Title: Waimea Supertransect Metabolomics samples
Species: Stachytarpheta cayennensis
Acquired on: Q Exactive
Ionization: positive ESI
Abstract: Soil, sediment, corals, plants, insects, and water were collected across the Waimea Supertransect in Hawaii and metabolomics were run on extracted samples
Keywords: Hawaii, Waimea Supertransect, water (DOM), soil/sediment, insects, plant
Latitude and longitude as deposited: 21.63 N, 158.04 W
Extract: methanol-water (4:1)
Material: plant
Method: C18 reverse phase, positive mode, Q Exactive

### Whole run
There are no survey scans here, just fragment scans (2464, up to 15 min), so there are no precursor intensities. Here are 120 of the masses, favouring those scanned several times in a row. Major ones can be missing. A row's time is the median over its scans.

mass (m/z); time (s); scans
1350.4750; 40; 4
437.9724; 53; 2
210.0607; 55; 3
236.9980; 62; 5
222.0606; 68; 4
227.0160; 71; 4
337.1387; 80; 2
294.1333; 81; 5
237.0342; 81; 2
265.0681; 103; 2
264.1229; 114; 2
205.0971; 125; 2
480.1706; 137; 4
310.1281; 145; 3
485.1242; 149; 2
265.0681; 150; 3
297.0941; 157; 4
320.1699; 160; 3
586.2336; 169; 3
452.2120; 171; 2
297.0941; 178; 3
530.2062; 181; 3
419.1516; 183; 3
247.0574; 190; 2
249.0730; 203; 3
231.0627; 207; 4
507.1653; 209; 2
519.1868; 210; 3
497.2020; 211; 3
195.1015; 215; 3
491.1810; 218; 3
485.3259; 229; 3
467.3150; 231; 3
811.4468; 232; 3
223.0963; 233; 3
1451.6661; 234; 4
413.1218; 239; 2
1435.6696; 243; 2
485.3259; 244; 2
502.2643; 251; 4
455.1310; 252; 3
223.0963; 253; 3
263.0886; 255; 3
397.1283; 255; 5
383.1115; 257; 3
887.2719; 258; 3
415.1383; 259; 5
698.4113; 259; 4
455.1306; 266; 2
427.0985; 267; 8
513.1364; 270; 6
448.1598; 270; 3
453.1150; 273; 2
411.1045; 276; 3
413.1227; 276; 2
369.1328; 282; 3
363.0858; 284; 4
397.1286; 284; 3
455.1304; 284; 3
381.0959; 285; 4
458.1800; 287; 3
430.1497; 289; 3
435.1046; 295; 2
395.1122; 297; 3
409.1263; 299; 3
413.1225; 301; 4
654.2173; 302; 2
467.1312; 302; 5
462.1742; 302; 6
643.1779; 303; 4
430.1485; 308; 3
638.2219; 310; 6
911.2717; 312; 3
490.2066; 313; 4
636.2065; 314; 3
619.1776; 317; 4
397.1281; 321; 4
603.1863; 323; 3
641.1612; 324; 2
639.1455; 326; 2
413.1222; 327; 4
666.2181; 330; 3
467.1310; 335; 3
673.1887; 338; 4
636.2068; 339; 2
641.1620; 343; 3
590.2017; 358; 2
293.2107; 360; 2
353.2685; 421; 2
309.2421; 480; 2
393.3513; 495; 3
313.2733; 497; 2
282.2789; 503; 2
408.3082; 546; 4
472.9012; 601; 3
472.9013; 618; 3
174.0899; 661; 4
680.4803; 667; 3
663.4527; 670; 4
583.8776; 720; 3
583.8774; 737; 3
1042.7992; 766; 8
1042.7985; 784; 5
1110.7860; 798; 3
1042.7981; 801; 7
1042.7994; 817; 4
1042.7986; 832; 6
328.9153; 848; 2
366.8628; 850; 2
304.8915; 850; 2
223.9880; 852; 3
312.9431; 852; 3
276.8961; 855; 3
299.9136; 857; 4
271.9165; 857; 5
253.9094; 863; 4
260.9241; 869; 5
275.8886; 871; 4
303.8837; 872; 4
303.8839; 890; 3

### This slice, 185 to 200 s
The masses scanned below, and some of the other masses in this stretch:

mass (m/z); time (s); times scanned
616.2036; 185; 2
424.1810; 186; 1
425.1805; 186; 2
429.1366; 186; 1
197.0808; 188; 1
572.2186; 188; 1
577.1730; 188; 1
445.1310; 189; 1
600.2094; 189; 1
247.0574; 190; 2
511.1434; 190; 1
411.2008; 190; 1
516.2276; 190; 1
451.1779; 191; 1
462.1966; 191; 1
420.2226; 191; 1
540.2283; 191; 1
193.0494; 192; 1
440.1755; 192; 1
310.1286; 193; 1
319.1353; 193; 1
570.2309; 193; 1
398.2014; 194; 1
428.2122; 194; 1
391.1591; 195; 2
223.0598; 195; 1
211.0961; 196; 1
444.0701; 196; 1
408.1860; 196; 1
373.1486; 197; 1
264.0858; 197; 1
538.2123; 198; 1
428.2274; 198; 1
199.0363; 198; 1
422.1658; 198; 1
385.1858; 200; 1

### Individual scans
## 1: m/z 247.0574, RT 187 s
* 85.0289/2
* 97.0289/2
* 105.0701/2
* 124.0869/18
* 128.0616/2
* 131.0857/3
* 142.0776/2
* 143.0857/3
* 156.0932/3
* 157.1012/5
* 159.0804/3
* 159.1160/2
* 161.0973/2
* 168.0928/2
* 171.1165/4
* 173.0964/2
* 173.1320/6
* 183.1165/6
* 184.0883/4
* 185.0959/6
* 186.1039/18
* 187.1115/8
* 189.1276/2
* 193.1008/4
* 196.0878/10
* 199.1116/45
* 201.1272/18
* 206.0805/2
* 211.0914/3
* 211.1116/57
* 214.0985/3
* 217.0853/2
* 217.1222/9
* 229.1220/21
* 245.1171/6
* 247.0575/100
The ion is C11H12NaO5+. This scan alone may not settle the call.

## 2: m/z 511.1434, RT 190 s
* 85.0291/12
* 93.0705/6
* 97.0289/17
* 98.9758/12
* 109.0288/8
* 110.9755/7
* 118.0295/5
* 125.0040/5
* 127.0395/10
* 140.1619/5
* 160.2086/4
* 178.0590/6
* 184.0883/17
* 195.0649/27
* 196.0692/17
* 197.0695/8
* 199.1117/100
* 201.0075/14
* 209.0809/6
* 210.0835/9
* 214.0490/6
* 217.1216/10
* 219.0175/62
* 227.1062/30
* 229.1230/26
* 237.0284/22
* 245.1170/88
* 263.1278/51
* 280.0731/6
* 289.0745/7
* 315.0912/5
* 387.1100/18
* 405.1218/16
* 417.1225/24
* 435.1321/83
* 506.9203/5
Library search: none. No formula scored well. Low-mass fragments fit 127.0395 C6H7O3+, 109.0288 C6H5O2+, 97.0289 C5H5O2+, 93.0705 C7H9+.

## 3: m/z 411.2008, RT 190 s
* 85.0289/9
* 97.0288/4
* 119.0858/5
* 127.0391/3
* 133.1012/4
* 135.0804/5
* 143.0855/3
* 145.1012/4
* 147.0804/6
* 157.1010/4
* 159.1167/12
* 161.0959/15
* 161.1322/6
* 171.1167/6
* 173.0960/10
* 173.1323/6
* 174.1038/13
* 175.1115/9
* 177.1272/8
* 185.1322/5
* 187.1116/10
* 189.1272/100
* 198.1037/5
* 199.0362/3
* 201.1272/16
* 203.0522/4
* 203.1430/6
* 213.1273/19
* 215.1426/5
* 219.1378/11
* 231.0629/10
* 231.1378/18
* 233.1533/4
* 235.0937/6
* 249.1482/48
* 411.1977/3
Likely formula C21H30O8 ([M+H]+, ion C21H31O8+). (p = 0.77).
Fragment ions:
m/z 85.0289 C4H5O2+
m/z 97.0288 C5H5O2+
m/z 119.0858 C9H11+
m/z 133.1012 C10H13+
m/z 135.0804 C9H11O+
m/z 145.1012 C11H13+
m/z 147.0804 C10H11O+
m/z 157.1010 C12H13+
m/z 159.1167 C12H15+
m/z 161.0959 C11H13O+
m/z 161.1322 C12H17+
m/z 171.1167 C13H15+
m/z 173.0960 C12H13O+
m/z 173.1323 C13H17+
m/z 174.1038 C12H14O+•
m/z 175.1115 C12H15O+
m/z 177.1272 C12H17O+
m/z 185.1322 C14H17+
m/z 187.1116 C13H15O+
m/z 189.1272 C13H17O+
m/z 201.1272 C14H17O+
m/z 203.1430 C14H19O+
m/z 213.1273 C15H17O+
m/z 215.1426 C15H19O+
m/z 219.1378 C14H19O2+
m/z 231.1378 C15H19O2+
m/z 249.1482 C15H21O3+
m/z 411.1977 precursor

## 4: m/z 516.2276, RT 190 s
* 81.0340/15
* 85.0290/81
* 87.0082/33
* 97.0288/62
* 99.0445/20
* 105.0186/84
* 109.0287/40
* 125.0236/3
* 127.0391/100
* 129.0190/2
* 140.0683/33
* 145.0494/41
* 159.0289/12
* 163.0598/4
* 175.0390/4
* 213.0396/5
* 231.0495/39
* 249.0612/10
Likely formula C20H34O14 ([M+NH4]+, ion C20H38NO14+). (p = 0.99).
Fragment ions:
m/z 81.0340 C5H5O+
m/z 85.0290 C4H5O2+
m/z 87.0082 C3H3O3+
m/z 97.0288 C5H5O2+
m/z 99.0445 C5H7O2+
m/z 105.0186 C3H5O4+
m/z 109.0287 C6H5O2+
m/z 127.0391 C6H7O3+
m/z 145.0494 C6H9O4+
m/z 159.0289 C6H7O5+
m/z 175.0390 C10H7O3+
m/z 213.0396 C9H9O6+
m/z 231.0495 C9H11O7+
m/z 249.0612 C9H13O8+

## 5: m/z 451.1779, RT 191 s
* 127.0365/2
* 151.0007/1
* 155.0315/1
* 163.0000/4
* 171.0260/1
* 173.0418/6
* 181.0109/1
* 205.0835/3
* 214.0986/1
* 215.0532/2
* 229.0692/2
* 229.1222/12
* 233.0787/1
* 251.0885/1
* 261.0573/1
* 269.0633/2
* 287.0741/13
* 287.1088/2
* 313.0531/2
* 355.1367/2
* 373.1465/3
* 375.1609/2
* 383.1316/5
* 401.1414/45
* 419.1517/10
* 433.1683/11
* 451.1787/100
Tentative composition C17H32NaO12+. This ion alone may not settle the call. (p = 0.65).
Fragment ions:
m/z 127.0365 C4H8NaO3+
m/z 173.0418 C5H10NaO5+
m/z 229.0692 C8H14NaO6+
m/z 229.1222 C15H17O2+
m/z 287.0741 C10H16NaO8+
m/z 373.1465 C15H26NaO9+ loss of C2H6O3
m/z 433.1683 C17H30NaO11+ loss of H2O
m/z 451.1787 precursor

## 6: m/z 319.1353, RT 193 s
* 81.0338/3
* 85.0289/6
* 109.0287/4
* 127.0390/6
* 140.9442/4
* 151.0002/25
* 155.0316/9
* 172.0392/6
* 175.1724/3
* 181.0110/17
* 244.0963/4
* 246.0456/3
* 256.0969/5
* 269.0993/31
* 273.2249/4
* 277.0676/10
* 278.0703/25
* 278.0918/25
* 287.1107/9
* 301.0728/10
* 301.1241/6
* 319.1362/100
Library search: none. No formula scored well. Mass differences fit CH4O to 287.1107. Low-mass fragments fit 127.0390 C6H7O3+, 109.0287 C6H5O2+, 85.0289 C4H5O2+, 81.0338 C5H5O+.

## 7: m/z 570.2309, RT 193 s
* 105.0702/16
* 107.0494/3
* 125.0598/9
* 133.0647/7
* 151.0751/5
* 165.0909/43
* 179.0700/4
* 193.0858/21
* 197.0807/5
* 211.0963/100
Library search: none. Formula candidates: C23H41NO13P+, score 0.61; C28H37NNaO10+, score 0.37. If C23H41NO13P+: assigned ions: 211.0963 C11H15O4+, 197.0807 C10H13O4+, 193.0858 C11H13O3+, 179.0700 C10H11O3+, 165.0909 C10H13O2+, 151.0751 C9H11O2+, 133.0647 C9H9O+, 125.0598 C7H9O2+, 105.0702 C8H9+.

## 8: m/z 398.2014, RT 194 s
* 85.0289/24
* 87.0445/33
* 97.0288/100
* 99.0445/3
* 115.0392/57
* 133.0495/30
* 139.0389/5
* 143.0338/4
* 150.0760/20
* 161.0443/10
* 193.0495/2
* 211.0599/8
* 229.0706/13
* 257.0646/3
The ion is C16H32NO10+. (p = 0.94).
Fragment ions:
m/z 85.0289 C4H5O2+
m/z 87.0445 C4H7O2+
m/z 97.0288 C5H5O2+
m/z 115.0392 C5H7O3+
m/z 133.0495 C5H9O4+
m/z 139.0389 C7H7O3+
m/z 150.0760 C5H12NO4+
m/z 161.0443 C6H9O5+
m/z 211.0599 C10H11O5+

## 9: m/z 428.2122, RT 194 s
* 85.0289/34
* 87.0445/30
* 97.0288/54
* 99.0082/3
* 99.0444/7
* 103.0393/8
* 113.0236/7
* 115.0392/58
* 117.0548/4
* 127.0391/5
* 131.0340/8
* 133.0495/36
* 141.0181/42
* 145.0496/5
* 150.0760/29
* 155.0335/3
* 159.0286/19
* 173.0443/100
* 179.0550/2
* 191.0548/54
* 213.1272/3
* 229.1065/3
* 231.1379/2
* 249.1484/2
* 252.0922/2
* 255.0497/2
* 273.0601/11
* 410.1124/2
The ion is C17H34NO11+. (p = 0.98).
Fragment ions:
m/z 85.0289 C4H5O2+
m/z 87.0445 C4H7O2+
m/z 97.0288 C5H5O2+
m/z 99.0444 C5H7O2+
m/z 103.0393 C4H7O3+
m/z 113.0236 C5H5O3+
m/z 115.0392 C5H7O3+
m/z 127.0391 C6H7O3+
m/z 131.0340 C5H7O4+
m/z 133.0495 C5H9O4+
m/z 141.0181 C6H5O4+
m/z 145.0496 C6H9O4+
m/z 150.0760 C5H12NO4+
m/z 159.0286 C6H7O5+
m/z 173.0443 C7H9O5+
m/z 191.0548 C7H11O6+

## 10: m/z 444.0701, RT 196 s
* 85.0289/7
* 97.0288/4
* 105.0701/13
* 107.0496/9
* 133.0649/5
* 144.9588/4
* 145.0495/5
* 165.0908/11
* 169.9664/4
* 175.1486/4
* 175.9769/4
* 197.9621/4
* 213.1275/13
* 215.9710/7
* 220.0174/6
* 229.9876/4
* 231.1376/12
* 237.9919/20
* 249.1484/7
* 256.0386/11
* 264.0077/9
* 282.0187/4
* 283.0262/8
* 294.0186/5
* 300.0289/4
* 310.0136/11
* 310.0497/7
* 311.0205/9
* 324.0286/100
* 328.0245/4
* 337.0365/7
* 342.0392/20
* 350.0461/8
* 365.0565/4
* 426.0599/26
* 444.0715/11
Likely iron adduct ion: FeC17H24O10+. (p = 0.55)

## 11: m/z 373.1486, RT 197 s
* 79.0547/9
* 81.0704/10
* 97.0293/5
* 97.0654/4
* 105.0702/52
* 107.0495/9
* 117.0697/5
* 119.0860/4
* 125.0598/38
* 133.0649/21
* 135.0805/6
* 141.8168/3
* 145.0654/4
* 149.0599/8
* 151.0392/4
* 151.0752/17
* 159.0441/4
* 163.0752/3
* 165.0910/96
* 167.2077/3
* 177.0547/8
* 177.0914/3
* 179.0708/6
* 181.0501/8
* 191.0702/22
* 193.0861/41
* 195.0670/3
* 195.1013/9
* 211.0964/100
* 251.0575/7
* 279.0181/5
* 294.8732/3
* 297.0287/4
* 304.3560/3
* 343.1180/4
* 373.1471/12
Likely formula C17H24O9 ([M+H]+, ion C17H25O9+). (p = 0.71).
Fragment ions:
m/z 79.0547 C6H7+
m/z 81.0704 C6H9+
m/z 97.0293 C5H5O2+
m/z 97.0654 C6H9O+
m/z 105.0702 C8H9+
m/z 107.0495 C7H7O+
m/z 117.0697 C9H9+
m/z 125.0598 C7H9O2+
m/z 133.0649 C9H9O+
m/z 135.0805 C9H11O+
m/z 149.0599 C9H9O2+
m/z 151.0752 C9H11O2+
m/z 165.0910 C10H13O2+
m/z 177.0547 C10H9O3+
m/z 179.0708 C10H11O3+
m/z 181.0501 C9H9O4+
m/z 191.0702 C11H11O3+
m/z 193.0861 C11H13O3+
m/z 195.1013 C11H15O3+
m/z 211.0964 C11H15O4+
m/z 373.1471 precursor

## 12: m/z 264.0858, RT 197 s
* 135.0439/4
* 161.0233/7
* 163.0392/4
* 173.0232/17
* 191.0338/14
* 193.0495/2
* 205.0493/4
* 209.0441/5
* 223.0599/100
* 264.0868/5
Tentative composition C13H14NO5+. This ion alone may not settle the call. (p = 0.88).
Fragment ions:
m/z 135.0439 C8H7O2+
m/z 161.0233 C9H5O3+
m/z 191.0338 C10H7O4+ loss of C3H7NO
m/z 209.0441 C10H9O5+ loss of C3H5N
m/z 223.0599 C11H11O5+ loss of C2H3N
m/z 264.0868 precursor

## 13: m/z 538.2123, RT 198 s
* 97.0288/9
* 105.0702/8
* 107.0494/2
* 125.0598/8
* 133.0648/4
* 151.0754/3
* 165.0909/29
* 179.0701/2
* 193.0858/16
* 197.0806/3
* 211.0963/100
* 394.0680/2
Likely formula C22H32O14 ([M+NH4]+, ion C22H36NO14+). (p = 0.98). Likely class: Prenol lipids.
Fragment ions:
m/z 97.0288 C5H5O2+
m/z 105.0702 C8H9+
m/z 125.0598 C7H9O2+
m/z 133.0648 C9H9O+
m/z 165.0909 C10H13O2+
m/z 193.0858 C11H13O3+
m/z 211.0963 C11H15O4+

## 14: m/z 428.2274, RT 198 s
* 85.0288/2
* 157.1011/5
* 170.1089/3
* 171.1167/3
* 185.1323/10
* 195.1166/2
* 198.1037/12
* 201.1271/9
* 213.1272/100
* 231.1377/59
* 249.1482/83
[M+NH4]+ of C21H30O8; a weak lead is Pteroside D, Cc1cc2c(c(C)c1CCOC1OC(CO)C(O)C(O)C1O)C(=O)C(C)(C)C2O or something close to it. (p = 0.50).
Possible structures for C21H30O8 [M+NH4]+ (probability):
Pteroside D, Cc1cc2c(c(C)c1CCOC1OC(CO)C(O)C(O)C1O)C(=O)C(C)(C)C2O, p=31%
Pteroside A, Cc1cc2c(c(C)c1CCOC1OC(CO)C(O)C(O)C1O)C(=O)C(C)(CO)C2, p=24%
Cc1cc2c(c(CO)c1CCOC1OC(CO)C(O)C(O)C1O)C(=O)C(C)C2C, p=4%
not listed, p=41%
Fragment ions:
m/z 157.1011 C12H13+
m/z 185.1323 C14H17+
m/z 198.1037 C14H14O+•
m/z 201.1271 C14H17O+
m/z 213.1272 C15H17O+
m/z 231.1377 C15H19O2+
m/z 249.1482 C15H21O3+

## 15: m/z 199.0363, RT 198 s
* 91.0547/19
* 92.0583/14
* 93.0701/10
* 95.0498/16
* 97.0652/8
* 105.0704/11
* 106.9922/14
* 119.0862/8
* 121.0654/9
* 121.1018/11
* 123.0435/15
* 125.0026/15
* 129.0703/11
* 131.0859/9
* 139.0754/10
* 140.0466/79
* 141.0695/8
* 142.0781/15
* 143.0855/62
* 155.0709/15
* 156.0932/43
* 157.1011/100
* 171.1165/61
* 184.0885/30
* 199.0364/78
Tentative composition C10H8NaO3+. Possibly formed in the source.

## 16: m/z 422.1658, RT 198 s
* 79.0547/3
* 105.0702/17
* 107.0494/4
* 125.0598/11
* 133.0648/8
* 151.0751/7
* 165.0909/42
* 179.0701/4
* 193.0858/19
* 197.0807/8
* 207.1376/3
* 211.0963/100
Likely formula C17H24O11 ([M+NH4]+, ion C17H28NO11+). (p = 0.85).
Fragment ions:
m/z 105.0702 C8H9+
m/z 107.0494 C7H7O+
m/z 125.0598 C7H9O2+
m/z 133.0648 C9H9O+
m/z 151.0751 C9H11O2+
m/z 165.0909 C10H13O2+
m/z 193.0858 C11H13O3+
m/z 197.0807 C10H13O4+
m/z 211.0963 C11H15O4+

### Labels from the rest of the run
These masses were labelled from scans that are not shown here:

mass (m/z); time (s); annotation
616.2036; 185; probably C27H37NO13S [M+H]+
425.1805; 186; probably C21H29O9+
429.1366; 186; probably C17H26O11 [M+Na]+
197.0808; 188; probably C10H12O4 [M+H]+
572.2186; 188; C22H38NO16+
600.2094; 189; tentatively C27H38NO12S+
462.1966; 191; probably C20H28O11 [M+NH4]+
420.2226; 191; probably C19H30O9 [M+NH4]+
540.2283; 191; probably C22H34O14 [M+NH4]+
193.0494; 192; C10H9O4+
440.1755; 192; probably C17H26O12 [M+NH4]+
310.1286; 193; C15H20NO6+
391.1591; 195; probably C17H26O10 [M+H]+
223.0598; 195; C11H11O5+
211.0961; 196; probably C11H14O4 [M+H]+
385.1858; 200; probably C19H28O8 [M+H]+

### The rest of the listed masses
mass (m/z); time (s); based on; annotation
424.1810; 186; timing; probably [M+NH4]+ of the molecule that gives 429.1366 (C17H26O11)
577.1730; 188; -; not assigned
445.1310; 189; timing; probably [M+Na]+ of the molecule that gives 440.1755 (C17H26O12)
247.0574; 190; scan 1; probably C11H12NaO5+
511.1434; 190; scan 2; not assigned
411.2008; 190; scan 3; probably C21H30O8 [M+H]+
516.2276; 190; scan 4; probably C20H34O14 [M+NH4]+
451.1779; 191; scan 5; tentatively C17H32NaO12+
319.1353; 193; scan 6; not assigned
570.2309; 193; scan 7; not assigned
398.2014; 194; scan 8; C16H32NO10+
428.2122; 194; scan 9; C17H34NO11+
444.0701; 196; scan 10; probably an iron adduct ion
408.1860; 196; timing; probably [M+NH4]+ of the molecule that gives 391.1591 (C17H26O10)
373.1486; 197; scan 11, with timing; probably [M+H-H2O]+ of the molecule that gives 391.1591 (C17H26O10)
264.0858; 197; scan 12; tentatively C13H14NO5+
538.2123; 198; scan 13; probably C22H32O14 [M+NH4]+
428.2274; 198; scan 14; tentatively Pteroside D or an isomer, C21H30O8 [M+NH4]+
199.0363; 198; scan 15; tentatively C10H8NaO3+
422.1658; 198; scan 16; probably C17H24O11 [M+NH4]+

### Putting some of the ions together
- At 186 s, 2 masses probably come from one molecule, C17H26O11: 429.1366 [M+Na]+ and 424.1810 [M+NH4]+.
- At 192 s, 2 masses probably come from one molecule, C17H26O12: 440.1755 [M+NH4]+ and 445.1310 [M+Na]+.
- At 195 s, 3 masses probably come from one molecule, C17H26O10: 391.1591 [M+H]+, 408.1860 [M+NH4]+ and 373.1486 [M+H-H2O]+.